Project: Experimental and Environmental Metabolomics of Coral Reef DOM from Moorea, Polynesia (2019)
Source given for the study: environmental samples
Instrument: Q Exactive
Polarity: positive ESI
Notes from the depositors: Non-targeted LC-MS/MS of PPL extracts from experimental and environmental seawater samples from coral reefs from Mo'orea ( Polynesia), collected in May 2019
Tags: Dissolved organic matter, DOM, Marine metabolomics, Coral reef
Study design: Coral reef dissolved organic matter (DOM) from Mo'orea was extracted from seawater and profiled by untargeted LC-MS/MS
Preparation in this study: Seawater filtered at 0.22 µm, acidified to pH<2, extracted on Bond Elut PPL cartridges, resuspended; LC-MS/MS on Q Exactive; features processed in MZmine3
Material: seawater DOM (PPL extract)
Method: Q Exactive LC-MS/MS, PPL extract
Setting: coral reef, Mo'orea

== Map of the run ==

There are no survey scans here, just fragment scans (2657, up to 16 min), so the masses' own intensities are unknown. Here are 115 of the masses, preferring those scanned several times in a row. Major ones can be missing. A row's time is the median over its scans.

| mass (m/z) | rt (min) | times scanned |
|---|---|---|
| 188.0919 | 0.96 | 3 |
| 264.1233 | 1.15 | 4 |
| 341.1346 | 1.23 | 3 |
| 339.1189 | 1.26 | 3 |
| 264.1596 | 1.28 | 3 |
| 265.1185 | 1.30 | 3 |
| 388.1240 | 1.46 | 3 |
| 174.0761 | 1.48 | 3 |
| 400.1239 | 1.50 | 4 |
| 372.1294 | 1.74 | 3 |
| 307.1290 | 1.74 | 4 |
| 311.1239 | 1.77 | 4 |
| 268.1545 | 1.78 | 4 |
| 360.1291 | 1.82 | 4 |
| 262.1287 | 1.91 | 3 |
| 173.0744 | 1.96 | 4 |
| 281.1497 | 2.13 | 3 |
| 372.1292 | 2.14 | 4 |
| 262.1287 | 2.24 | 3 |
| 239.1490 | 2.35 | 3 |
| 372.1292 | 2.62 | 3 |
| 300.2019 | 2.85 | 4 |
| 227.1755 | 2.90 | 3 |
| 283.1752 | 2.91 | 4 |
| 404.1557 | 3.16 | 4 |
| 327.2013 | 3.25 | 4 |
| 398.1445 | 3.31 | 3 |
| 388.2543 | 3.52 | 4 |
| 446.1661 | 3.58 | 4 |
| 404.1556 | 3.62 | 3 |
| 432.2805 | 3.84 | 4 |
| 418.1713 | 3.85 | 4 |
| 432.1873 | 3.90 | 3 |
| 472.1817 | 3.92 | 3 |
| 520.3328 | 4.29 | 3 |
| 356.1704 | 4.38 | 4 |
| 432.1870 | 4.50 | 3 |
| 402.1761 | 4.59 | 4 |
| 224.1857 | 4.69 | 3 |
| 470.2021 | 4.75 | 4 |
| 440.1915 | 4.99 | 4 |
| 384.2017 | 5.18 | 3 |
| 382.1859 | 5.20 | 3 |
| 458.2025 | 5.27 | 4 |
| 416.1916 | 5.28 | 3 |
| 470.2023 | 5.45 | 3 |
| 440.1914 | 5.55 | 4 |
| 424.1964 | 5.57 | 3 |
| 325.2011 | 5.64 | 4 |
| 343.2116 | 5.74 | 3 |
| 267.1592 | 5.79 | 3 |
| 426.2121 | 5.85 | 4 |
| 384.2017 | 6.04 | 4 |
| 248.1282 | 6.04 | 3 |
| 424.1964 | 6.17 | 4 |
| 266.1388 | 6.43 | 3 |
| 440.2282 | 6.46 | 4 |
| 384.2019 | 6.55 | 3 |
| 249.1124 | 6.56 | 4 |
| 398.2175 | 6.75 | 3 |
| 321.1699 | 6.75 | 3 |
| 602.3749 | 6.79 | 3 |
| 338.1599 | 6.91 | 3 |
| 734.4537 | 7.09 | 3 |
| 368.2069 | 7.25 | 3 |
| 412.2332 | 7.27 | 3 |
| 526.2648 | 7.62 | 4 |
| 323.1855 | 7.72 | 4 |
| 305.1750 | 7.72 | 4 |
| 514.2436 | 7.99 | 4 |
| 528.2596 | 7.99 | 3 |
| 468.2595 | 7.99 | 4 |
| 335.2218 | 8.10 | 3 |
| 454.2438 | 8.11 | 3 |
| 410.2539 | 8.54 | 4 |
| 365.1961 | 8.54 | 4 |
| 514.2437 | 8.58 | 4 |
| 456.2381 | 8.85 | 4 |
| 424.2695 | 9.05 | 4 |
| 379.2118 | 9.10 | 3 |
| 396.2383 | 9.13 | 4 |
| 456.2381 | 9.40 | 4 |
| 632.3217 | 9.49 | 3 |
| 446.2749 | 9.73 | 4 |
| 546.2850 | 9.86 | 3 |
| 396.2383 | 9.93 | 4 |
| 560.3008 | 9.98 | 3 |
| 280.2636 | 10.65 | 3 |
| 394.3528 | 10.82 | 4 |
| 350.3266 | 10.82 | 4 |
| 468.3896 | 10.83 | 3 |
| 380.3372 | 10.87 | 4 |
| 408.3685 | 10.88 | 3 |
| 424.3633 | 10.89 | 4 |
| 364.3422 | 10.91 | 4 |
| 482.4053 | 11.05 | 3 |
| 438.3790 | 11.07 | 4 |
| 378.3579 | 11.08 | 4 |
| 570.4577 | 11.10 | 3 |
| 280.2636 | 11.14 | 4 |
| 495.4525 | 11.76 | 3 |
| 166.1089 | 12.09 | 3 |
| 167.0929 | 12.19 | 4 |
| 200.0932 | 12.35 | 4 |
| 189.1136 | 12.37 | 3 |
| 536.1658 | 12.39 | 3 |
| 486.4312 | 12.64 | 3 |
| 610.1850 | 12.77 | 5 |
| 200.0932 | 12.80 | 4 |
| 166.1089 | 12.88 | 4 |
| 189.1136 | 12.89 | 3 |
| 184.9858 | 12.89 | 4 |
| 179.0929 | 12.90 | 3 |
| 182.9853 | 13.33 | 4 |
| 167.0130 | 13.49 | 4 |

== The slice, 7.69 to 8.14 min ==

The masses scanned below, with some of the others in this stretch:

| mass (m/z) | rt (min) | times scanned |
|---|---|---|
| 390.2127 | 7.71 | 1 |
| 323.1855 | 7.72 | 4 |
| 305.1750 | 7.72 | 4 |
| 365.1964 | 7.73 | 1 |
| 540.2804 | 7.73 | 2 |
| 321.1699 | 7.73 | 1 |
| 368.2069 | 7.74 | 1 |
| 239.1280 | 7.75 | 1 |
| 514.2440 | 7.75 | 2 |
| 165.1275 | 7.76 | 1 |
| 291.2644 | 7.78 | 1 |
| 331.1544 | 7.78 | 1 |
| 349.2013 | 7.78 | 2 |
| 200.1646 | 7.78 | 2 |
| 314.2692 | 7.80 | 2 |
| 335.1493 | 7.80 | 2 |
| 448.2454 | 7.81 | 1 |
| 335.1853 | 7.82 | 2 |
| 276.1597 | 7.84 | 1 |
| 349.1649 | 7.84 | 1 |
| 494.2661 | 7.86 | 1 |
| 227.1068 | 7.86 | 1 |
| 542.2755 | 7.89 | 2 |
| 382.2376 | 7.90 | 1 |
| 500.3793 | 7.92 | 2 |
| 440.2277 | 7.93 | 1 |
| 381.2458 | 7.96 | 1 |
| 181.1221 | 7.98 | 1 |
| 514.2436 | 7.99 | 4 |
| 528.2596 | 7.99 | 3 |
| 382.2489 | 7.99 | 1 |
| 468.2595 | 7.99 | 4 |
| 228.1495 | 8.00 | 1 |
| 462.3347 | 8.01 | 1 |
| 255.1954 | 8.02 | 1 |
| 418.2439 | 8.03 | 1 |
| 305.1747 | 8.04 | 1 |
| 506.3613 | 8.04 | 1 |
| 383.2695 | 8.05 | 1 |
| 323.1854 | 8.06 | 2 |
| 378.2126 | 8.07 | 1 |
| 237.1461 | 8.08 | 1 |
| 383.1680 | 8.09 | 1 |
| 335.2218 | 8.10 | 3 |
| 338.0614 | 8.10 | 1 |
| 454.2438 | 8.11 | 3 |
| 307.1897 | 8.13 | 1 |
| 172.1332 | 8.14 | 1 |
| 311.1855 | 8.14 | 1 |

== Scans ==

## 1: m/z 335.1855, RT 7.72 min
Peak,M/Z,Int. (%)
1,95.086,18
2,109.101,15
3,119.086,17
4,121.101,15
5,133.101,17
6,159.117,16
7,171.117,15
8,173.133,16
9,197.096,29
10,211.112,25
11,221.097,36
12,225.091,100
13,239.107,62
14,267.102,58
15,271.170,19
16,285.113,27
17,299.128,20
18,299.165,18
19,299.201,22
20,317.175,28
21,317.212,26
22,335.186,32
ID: Best ion formula, uncertain: C19H27O5+.
Peaks:
m/z 335.186 C19H27O5+ precursor
m/z 317.175 C19H25O4+
m/z 299.165 C19H23O3+
m/z 271.170 C18H23O2+
m/z 239.107 C16H15O2+
m/z 221.097 C16H13O+
m/z 173.133 C13H17+
m/z 171.117 C13H15+
m/z 159.117 C12H15+
m/z 133.101 C10H13+
m/z 121.101 C9H13+
m/z 119.086 C9H11+
m/z 109.101 C8H13+
m/z 95.086 C7H11+

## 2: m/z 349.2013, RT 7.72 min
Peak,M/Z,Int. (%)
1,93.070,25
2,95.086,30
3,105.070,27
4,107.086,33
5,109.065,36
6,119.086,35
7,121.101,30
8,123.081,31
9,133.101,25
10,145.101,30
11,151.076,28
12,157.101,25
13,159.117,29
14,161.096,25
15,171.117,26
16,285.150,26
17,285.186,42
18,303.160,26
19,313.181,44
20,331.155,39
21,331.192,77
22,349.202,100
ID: Ion C20H29O5+, likely [M+H]+ of C20H28O5; structure open.
Peaks:
m/z 349.202 C20H29O5+ precursor
m/z 303.160 C18H23O4+
m/z 285.186 C19H25O2+
m/z 171.117 C13H15+
m/z 161.096 C11H13O+
m/z 159.117 C12H15+
m/z 157.101 C12H13+
m/z 151.076 C9H11O2+
m/z 145.101 C11H13+
m/z 133.101 C10H13+
m/z 123.081 C8H11O+
m/z 121.101 C9H13+
m/z 119.086 C9H11+
m/z 109.065 C7H9O+
m/z 107.086 C8H11+
m/z 105.070 C8H9+
m/z 95.086 C7H11+
m/z 93.070 C7H9+

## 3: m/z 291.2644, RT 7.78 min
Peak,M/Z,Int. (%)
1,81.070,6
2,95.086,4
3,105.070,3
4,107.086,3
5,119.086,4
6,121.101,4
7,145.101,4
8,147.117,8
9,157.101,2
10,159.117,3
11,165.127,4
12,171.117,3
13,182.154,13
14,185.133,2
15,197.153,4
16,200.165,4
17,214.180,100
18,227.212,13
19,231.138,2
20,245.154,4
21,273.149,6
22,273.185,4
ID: Small ions: 81.070 C6H9+. Formula candidates: C15H35N2O3+ 0.10.

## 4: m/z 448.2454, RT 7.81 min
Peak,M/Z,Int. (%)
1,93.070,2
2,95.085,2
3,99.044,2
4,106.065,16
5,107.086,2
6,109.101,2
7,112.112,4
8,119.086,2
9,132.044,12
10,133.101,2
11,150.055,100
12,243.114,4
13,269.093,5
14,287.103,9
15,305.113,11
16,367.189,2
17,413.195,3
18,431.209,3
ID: Best ion formula, uncertain: C23H34N3O6+.
Possible structures for C23H30N2O6 [M+NH4]+ (probability):
0.14 O=C(Nc1ccc(Cc2ccc(NC(=O)OCCCCO)cc2)cc1)OCCCCO
0.86 none of these
Peaks:
m/z 305.113 C15H17N2O5+
m/z 287.103 C15H15N2O4+
m/z 150.055 C8H8NO2+
m/z 132.044 C8H6NO+
m/z 112.112 C7H14N+
m/z 106.065 C7H8N+

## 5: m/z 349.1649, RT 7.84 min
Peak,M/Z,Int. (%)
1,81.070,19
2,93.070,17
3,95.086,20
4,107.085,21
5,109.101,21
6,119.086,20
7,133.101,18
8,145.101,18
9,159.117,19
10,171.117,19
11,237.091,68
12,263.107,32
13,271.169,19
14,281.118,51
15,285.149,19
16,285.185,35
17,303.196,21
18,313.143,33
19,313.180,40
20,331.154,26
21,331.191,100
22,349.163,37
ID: Ion C19H25O6+, likely [M+H]+ of C19H24O6; structure open.
Peaks:
m/z 349.163 C19H25O6+ precursor
m/z 331.154 C19H23O5+
m/z 313.143 C19H21O4+
m/z 285.149 C18H21O3+
m/z 281.118 C18H17O3+
m/z 271.169 C18H23O2+
m/z 263.107 C18H15O2+
m/z 237.091 C16H13O2+
m/z 171.117 C13H15+
m/z 159.117 C12H15+
m/z 145.101 C11H13+
m/z 133.101 C10H13+
m/z 119.086 C9H11+
m/z 109.101 C8H13+
m/z 107.085 C8H11+
m/z 95.086 C7H11+
m/z 93.070 C7H9+
m/z 81.070 C6H9+

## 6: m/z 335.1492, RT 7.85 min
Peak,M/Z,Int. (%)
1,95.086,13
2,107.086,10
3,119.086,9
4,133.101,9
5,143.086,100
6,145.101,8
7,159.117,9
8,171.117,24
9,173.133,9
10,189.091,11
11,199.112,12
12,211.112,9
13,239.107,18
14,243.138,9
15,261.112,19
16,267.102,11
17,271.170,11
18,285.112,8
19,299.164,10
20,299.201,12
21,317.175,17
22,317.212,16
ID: Best ion formula, uncertain: C18H23O6+.
Peaks:
m/z 285.112 C17H17O4+
m/z 267.102 C17H15O3+
m/z 261.112 C15H17O4+
m/z 243.138 C16H19O2+
m/z 239.107 C16H15O2+
m/z 211.112 C15H15O+
m/z 199.112 C14H15O+
m/z 189.091 C12H13O2+
m/z 173.133 C13H17+
m/z 171.117 C13H15+
m/z 159.117 C12H15+
m/z 145.101 C11H13+
m/z 143.086 C11H11+
m/z 133.101 C10H13+
m/z 119.086 C9H11+
m/z 107.086 C8H11+
m/z 95.086 C7H11+

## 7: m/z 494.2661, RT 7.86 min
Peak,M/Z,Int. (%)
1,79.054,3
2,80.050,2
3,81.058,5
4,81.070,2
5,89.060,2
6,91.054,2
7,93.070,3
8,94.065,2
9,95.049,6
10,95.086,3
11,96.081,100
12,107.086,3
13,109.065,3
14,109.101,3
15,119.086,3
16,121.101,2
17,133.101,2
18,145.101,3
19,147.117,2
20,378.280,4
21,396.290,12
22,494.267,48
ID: Losses from the precursor: H3PO4 to 396.290. Formula candidates: C26H41NO6P+ 0.66; C28H36N3O5+ 0.08. Top candidate: [M+H]+ of C26H40NO6P. Assuming C26H41NO6P+: fragments: 396.290 C26H38NO2+, 96.081 C6H10N+, 95.049 C6H7O+.

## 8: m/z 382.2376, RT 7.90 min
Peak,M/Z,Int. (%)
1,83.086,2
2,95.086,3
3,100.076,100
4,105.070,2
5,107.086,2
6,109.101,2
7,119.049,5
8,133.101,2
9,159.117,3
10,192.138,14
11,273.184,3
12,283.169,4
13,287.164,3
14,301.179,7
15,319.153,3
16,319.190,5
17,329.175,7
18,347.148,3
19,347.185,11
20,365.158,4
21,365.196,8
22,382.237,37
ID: Small ions: 100.076 C5H10NO+. Formula candidates: C24H32NO3+ 0.36.

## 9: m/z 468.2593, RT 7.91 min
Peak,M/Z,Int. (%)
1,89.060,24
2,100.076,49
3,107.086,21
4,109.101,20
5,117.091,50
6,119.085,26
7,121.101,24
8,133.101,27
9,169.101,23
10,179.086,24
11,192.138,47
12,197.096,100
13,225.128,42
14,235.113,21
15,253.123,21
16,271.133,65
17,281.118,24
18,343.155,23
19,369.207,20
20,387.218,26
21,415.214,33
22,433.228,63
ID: Ion formula C24H38NO8+; adduct and structure open. This scan alone may not settle the call.
Peaks:
m/z 387.218 C23H31O5+
m/z 369.207 C23H29O4+
m/z 253.123 C17H17O2+
m/z 235.113 C17H15O+
m/z 225.128 C16H17O+
m/z 197.096 C14H13O+
m/z 192.138 C12H18NO+
m/z 179.086 C14H11+
m/z 169.101 C13H13+
m/z 133.101 C10H13+
m/z 121.101 C9H13+
m/z 119.085 C9H11+
m/z 117.091 C6H13O2+
m/z 109.101 C8H13+
m/z 107.086 C8H11+
m/z 89.060 C4H9O2+

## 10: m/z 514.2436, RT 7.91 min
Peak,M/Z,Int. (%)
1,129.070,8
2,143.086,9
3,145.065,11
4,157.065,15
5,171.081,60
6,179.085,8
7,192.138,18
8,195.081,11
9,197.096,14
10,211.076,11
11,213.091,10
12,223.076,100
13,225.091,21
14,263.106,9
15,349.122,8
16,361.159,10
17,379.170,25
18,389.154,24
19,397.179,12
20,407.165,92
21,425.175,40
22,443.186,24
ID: Ion C28H36NO8+, likely [M+NH4]+ of C28H32O8; structure open.
Peaks:
m/z 443.186 C28H27O5+
m/z 425.175 C28H25O4+
m/z 397.179 C27H25O3+
m/z 379.170 C27H23O2+
m/z 263.106 C18H15O2+
m/z 225.091 C15H13O2+
m/z 223.076 C15H11O2+
m/z 213.091 C14H13O2+
m/z 211.076 C14H11O2+
m/z 197.096 C14H13O+
m/z 195.081 C14H11O+
m/z 192.138 C12H18NO+
m/z 179.085 C14H11+
m/z 171.081 C12H11O+
m/z 157.065 C11H9O+
m/z 145.065 C10H9O+
m/z 143.086 C11H11+
m/z 129.070 C10H9+

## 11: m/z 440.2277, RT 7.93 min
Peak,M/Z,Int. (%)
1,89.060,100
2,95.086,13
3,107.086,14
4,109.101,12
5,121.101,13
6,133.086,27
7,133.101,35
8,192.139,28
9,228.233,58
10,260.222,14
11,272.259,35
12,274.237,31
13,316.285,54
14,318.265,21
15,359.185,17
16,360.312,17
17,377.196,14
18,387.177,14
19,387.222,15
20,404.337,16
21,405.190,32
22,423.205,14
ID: Best ion formula, uncertain: C22H34NO8+. This scan alone may not settle the call.
Peaks:
m/z 377.196 C21H29O6+
m/z 359.185 C21H27O5+
m/z 260.222 C14H30NO3+
m/z 228.233 C14H30NO+
m/z 192.139 C12H18NO+
m/z 133.101 C10H13+
m/z 133.086 C6H13O3+
m/z 121.101 C9H13+
m/z 109.101 C8H13+
m/z 107.086 C8H11+
m/z 95.086 C7H11+
m/z 89.060 C4H9O2+

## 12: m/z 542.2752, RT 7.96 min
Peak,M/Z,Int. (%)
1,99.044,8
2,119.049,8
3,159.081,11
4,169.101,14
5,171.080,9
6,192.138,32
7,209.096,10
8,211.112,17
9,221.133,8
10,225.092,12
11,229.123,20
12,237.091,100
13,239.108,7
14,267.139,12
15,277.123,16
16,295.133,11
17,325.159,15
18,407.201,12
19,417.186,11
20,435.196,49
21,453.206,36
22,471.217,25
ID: Small ions: 171.080 C12H11O+, 169.101 C13H13+, 99.044 C5H7O2+.

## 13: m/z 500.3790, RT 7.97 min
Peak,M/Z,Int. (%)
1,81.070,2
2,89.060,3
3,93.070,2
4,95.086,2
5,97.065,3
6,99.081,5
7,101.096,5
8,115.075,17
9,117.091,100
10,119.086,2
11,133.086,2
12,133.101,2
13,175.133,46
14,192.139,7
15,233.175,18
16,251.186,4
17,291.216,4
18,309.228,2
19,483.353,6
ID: Likely PPG (8), CC(O)COC(C)COC(C)COC(C)COC(C)COC(C)COC(C)COC(C)CO (C24H50O9, [M+NH4]+). Class: Organooxygen compounds.
Possible structures for C24H50O9 [M+NH4]+ (probability):
0.75 PPG (8), CC(O)COC(C)COC(C)COC(C)COC(C)COC(C)COC(C)COC(C)CO
0.05 OCCCOCCCOCCCOCCCOCCCOCCCOCCCOCCCO
0.04 CC(O)COC(C)COC(C)COC(C)COCC(C)OCC(C)OCC(C)OCC(C)O
0.16 none of these
Peaks:
m/z 483.353 C24H51O9+
m/z 233.175 C12H25O4+
m/z 192.139 C12H18NO+
m/z 175.133 C9H19O3+
m/z 117.091 C6H13O2+
m/z 115.075 C6H11O2+
m/z 101.096 C6H13O+
m/z 99.081 C6H11O+

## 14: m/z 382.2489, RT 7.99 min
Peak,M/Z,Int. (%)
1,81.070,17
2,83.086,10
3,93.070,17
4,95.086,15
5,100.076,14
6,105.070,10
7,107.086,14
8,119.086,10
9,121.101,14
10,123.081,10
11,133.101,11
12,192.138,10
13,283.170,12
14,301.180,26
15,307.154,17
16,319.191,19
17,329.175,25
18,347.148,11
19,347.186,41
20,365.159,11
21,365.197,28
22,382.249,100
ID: Small ions: 133.101 C10H13+, 123.081 C8H11O+, 121.101 C9H13+, 119.086 C9H11+, 107.086 C8H11+, 105.070 C8H9+, 100.076 C5H10NO+, 95.086 C7H11+, 93.070 C7H9+, 83.086 C6H11+, 81.070 C6H9+.

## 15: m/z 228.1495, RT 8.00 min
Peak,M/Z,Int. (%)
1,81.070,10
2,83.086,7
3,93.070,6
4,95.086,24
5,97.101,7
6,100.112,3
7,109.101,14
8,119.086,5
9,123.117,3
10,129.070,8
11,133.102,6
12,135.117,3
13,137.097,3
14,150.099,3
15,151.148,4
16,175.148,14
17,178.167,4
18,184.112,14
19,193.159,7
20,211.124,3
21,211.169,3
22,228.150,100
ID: Ion formula C14H18N3+; adduct and structure open. This scan alone may not settle the call.
Peaks:
m/z 228.150 C14H18N3+ precursor
m/z 211.124 C14H15N2+
m/z 184.112 C13H14N+
m/z 135.117 C10H15+
m/z 133.102 C10H13+
m/z 129.070 C10H9+
m/z 123.117 C9H15+
m/z 119.086 C9H11+
m/z 109.101 C8H13+
m/z 100.112 C6H14N+
m/z 97.101 C7H13+
m/z 95.086 C7H11+
m/z 93.070 C7H9+
m/z 83.086 C6H11+
m/z 81.070 C6H9+

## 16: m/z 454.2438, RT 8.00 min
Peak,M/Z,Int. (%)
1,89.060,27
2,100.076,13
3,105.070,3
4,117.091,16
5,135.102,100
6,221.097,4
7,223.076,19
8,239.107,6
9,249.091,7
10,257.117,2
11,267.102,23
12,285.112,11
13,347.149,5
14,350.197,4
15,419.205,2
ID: Best ion formula, uncertain: C23H36NO8+.
Peaks:
m/z 249.091 C17H13O2+
m/z 239.107 C16H15O2+
m/z 223.076 C15H11O2+
m/z 135.102 C6H15O3+
m/z 117.091 C6H13O2+
m/z 89.060 C4H9O2+

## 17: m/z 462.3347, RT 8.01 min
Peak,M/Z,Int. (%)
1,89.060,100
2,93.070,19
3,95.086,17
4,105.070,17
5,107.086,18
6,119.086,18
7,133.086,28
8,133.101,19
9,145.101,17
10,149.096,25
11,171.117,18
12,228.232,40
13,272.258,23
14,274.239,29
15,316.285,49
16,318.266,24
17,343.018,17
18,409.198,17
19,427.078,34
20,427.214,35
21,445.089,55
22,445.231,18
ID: Small ions: 171.117 C13H15+, 149.096 C10H13O+, 145.101 C11H13+, 133.101 C10H13+, 133.086 C6H13O3+, 119.086 C9H11+, 107.086 C8H11+, 105.070 C8H9+, 95.086 C7H11+, 93.070 C7H9+, 89.060 C4H9O2+.

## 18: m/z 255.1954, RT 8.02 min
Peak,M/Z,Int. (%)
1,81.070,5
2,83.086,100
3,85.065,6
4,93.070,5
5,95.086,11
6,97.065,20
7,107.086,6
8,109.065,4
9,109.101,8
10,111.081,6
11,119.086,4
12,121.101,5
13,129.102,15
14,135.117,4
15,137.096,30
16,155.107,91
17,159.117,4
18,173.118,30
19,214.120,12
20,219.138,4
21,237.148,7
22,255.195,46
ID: Formula candidates: C15H27O3+ 0.80. Assuming C15H27O3+: peaks explained: 173.118 C9H17O3+, 155.107 C9H15O2+, 137.096 C9H13O+, 121.101 C9H13+, 119.086 C9H11+, 111.081 C7H11O+, 109.101 C8H13+, 107.086 C8H11+, 97.065 C6H9O+, 95.086 C7H11+, 93.070 C7H9+, 85.065 C5H9O+, 83.086 C6H11+, 81.070 C6H9+.

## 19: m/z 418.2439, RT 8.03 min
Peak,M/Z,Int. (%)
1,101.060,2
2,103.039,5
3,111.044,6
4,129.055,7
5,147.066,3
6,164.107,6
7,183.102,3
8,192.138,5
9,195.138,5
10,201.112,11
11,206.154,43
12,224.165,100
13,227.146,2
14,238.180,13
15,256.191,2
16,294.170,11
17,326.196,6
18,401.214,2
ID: Best ion formula, uncertain: C20H36NO8+.
Peaks:
m/z 326.196 C17H28NO5+
m/z 238.180 C14H24NO2+
m/z 224.165 C13H22NO2+
m/z 206.154 C13H20NO+
m/z 201.112 C10H17O4+
m/z 195.138 C12H19O2+
m/z 192.138 C12H18NO+
m/z 164.107 C10H14NO+
m/z 129.055 C6H9O3+
m/z 111.044 C6H7O2+
m/z 103.039 C4H7O3+

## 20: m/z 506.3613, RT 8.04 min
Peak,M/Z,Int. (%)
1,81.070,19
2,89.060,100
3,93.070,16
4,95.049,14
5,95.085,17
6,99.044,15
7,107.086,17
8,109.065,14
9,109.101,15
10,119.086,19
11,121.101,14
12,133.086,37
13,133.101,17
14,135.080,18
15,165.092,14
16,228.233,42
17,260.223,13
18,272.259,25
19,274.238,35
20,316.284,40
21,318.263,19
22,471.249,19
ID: Formula candidates: C26H53NO6P+ 0.59. Top candidate: [M+H]+ of C26H52NO6P. Assuming C26H53NO6P+: fragments: 316.284 C18H38NO3+, 274.238 C15H32NO3+, 272.259 C16H34NO2+, 260.223 C14H30NO3+, 228.233 C14H30NO+, 165.092 C10H13O2+, 135.080 C9H11O+, 133.101 C10H13+, 121.101 C9H13+, 119.086 C9H11+, 109.101 C8H13+, 109.065 C7H9O+, 107.086 C8H11+, 99.044 C5H7O2+, 95.085 C7H11+, 95.049 C6H7O+, 93.070 C7H9+, 81.070 C6H9+.

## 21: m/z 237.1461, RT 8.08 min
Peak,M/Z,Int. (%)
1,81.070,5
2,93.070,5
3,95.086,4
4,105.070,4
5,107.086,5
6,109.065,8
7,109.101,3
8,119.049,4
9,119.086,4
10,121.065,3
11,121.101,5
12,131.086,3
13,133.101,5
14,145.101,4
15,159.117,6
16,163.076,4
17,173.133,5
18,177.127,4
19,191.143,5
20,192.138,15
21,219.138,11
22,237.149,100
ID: Best ion formula, uncertain: C14H21O3+.
Peaks:
m/z 237.149 C14H21O3+ precursor
m/z 219.138 C14H19O2+
m/z 191.143 C13H19O+
m/z 177.127 C12H17O+
m/z 173.133 C13H17+
m/z 163.076 C10H11O2+
m/z 159.117 C12H15+
m/z 145.101 C11H13+
m/z 133.101 C10H13+
m/z 131.086 C10H11+
m/z 121.101 C9H13+
m/z 121.065 C8H9O+
m/z 119.086 C9H11+
m/z 119.049 C8H7O+
m/z 109.101 C8H13+
m/z 109.065 C7H9O+
m/z 107.086 C8H11+
m/z 105.070 C8H9+
m/z 95.086 C7H11+
m/z 93.070 C7H9+
m/z 81.070 C6H9+

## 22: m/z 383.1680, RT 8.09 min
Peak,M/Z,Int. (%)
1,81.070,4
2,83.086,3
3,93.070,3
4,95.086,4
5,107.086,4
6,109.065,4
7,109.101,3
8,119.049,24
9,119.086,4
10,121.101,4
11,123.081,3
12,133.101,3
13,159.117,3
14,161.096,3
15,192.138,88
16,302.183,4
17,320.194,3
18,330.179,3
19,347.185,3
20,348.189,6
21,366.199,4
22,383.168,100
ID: Ion formula C17H28NaO8+; adduct and structure open. Another ion of the same compound would help confirm this.

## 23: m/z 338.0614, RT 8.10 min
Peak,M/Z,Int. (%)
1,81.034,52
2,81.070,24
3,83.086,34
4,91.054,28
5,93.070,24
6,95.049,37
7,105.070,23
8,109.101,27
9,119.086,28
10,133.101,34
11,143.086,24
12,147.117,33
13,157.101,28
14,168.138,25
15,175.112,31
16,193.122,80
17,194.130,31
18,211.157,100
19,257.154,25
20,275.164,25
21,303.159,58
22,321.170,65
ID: Small ions: 133.101 C10H13+, 119.086 C9H11+, 109.101 C8H13+, 105.070 C8H9+, 95.049 C6H7O+, 93.070 C7H9+, 91.054 C7H7+, 83.086 C6H11+, 81.070 C6H9+, 81.034 C5H5O+.

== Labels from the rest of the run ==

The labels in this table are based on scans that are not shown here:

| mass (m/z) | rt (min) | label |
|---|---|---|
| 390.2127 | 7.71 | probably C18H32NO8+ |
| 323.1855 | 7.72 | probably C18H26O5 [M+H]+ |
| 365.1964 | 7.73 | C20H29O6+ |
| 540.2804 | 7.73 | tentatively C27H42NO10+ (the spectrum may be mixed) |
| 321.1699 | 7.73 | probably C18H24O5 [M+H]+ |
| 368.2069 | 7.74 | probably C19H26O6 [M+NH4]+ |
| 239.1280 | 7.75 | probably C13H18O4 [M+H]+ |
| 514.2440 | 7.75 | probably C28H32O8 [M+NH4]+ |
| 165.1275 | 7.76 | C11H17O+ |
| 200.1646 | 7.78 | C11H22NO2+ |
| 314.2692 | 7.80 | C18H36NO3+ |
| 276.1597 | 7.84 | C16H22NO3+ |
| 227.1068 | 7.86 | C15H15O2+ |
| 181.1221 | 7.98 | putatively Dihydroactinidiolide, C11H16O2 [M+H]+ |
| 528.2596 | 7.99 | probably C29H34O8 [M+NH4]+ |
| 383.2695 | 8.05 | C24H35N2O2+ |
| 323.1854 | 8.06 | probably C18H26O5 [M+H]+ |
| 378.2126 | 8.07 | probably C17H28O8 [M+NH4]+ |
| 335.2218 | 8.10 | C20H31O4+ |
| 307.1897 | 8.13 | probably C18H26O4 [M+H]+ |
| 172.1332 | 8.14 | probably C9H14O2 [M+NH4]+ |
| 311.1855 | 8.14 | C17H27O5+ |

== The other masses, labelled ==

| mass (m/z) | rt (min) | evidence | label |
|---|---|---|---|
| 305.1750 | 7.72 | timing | probably [M+H-H2O]+ of the molecule that gives 323.1855 (C18H26O5) |
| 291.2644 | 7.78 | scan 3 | not assigned |
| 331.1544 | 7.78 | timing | probably [M+H-H2O]+ of the molecule that gives 349.1649 (C19H24O6) |
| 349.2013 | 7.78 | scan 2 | probably C20H28O5 [M+H]+ |
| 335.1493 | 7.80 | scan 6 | tentatively C18H23O6+ |
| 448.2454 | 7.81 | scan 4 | tentatively C23H34N3O6+ |
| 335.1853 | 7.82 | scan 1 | tentatively C19H27O5+ |
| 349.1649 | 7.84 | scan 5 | probably C19H24O6 [M+H]+ |
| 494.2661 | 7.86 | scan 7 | not assigned |
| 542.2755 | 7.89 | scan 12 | not assigned |
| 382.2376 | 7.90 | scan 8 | not assigned |
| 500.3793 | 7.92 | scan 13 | likely PPG (8), C24H50O9 [M+NH4]+, usually a lab contaminant |
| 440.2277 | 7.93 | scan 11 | tentatively C22H34NO8+ |
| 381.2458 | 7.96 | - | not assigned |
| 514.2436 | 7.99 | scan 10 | probably C28H32O8 [M+NH4]+ |
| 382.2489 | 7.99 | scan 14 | not assigned |
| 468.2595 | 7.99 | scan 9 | probably C24H38NO8+ |
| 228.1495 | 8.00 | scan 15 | probably C14H18N3+ |
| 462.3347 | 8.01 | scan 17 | not assigned |
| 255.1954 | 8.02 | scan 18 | not assigned |
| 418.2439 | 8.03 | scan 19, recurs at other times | tentatively C20H36NO8+ (perhaps background, or a peak's tail) |
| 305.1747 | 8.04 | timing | probably [M+H-H2O]+ of the molecule that gives 323.1854 (C18H26O5) |
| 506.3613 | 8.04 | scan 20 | not assigned |
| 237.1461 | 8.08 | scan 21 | tentatively C14H21O3+ |
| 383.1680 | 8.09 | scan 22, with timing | probably [M+Na]+ of the molecule that gives 378.2126 (C17H28O8) |
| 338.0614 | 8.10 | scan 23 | not assigned |
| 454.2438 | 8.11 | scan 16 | tentatively C23H36NO8+ |

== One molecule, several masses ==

- At 7.72 min, 2 masses probably come from one molecule, C18H26O5: 323.1855 [M+H]+ and 305.1750 [M+H-H2O]+.
- At 7.84 min, 2 masses probably come from one molecule, C19H24O6: 349.1649 [M+H]+ and 331.1544 [M+H-H2O]+.
- At 8.06 min, 2 masses probably come from one molecule, C18H26O5: 323.1854 [M+H]+ and 305.1747 [M+H-H2O]+.
- At 8.07 min, 2 masses probably come from one molecule, C17H28O8: 378.2126 [M+NH4]+ and 383.1680 [M+Na]+.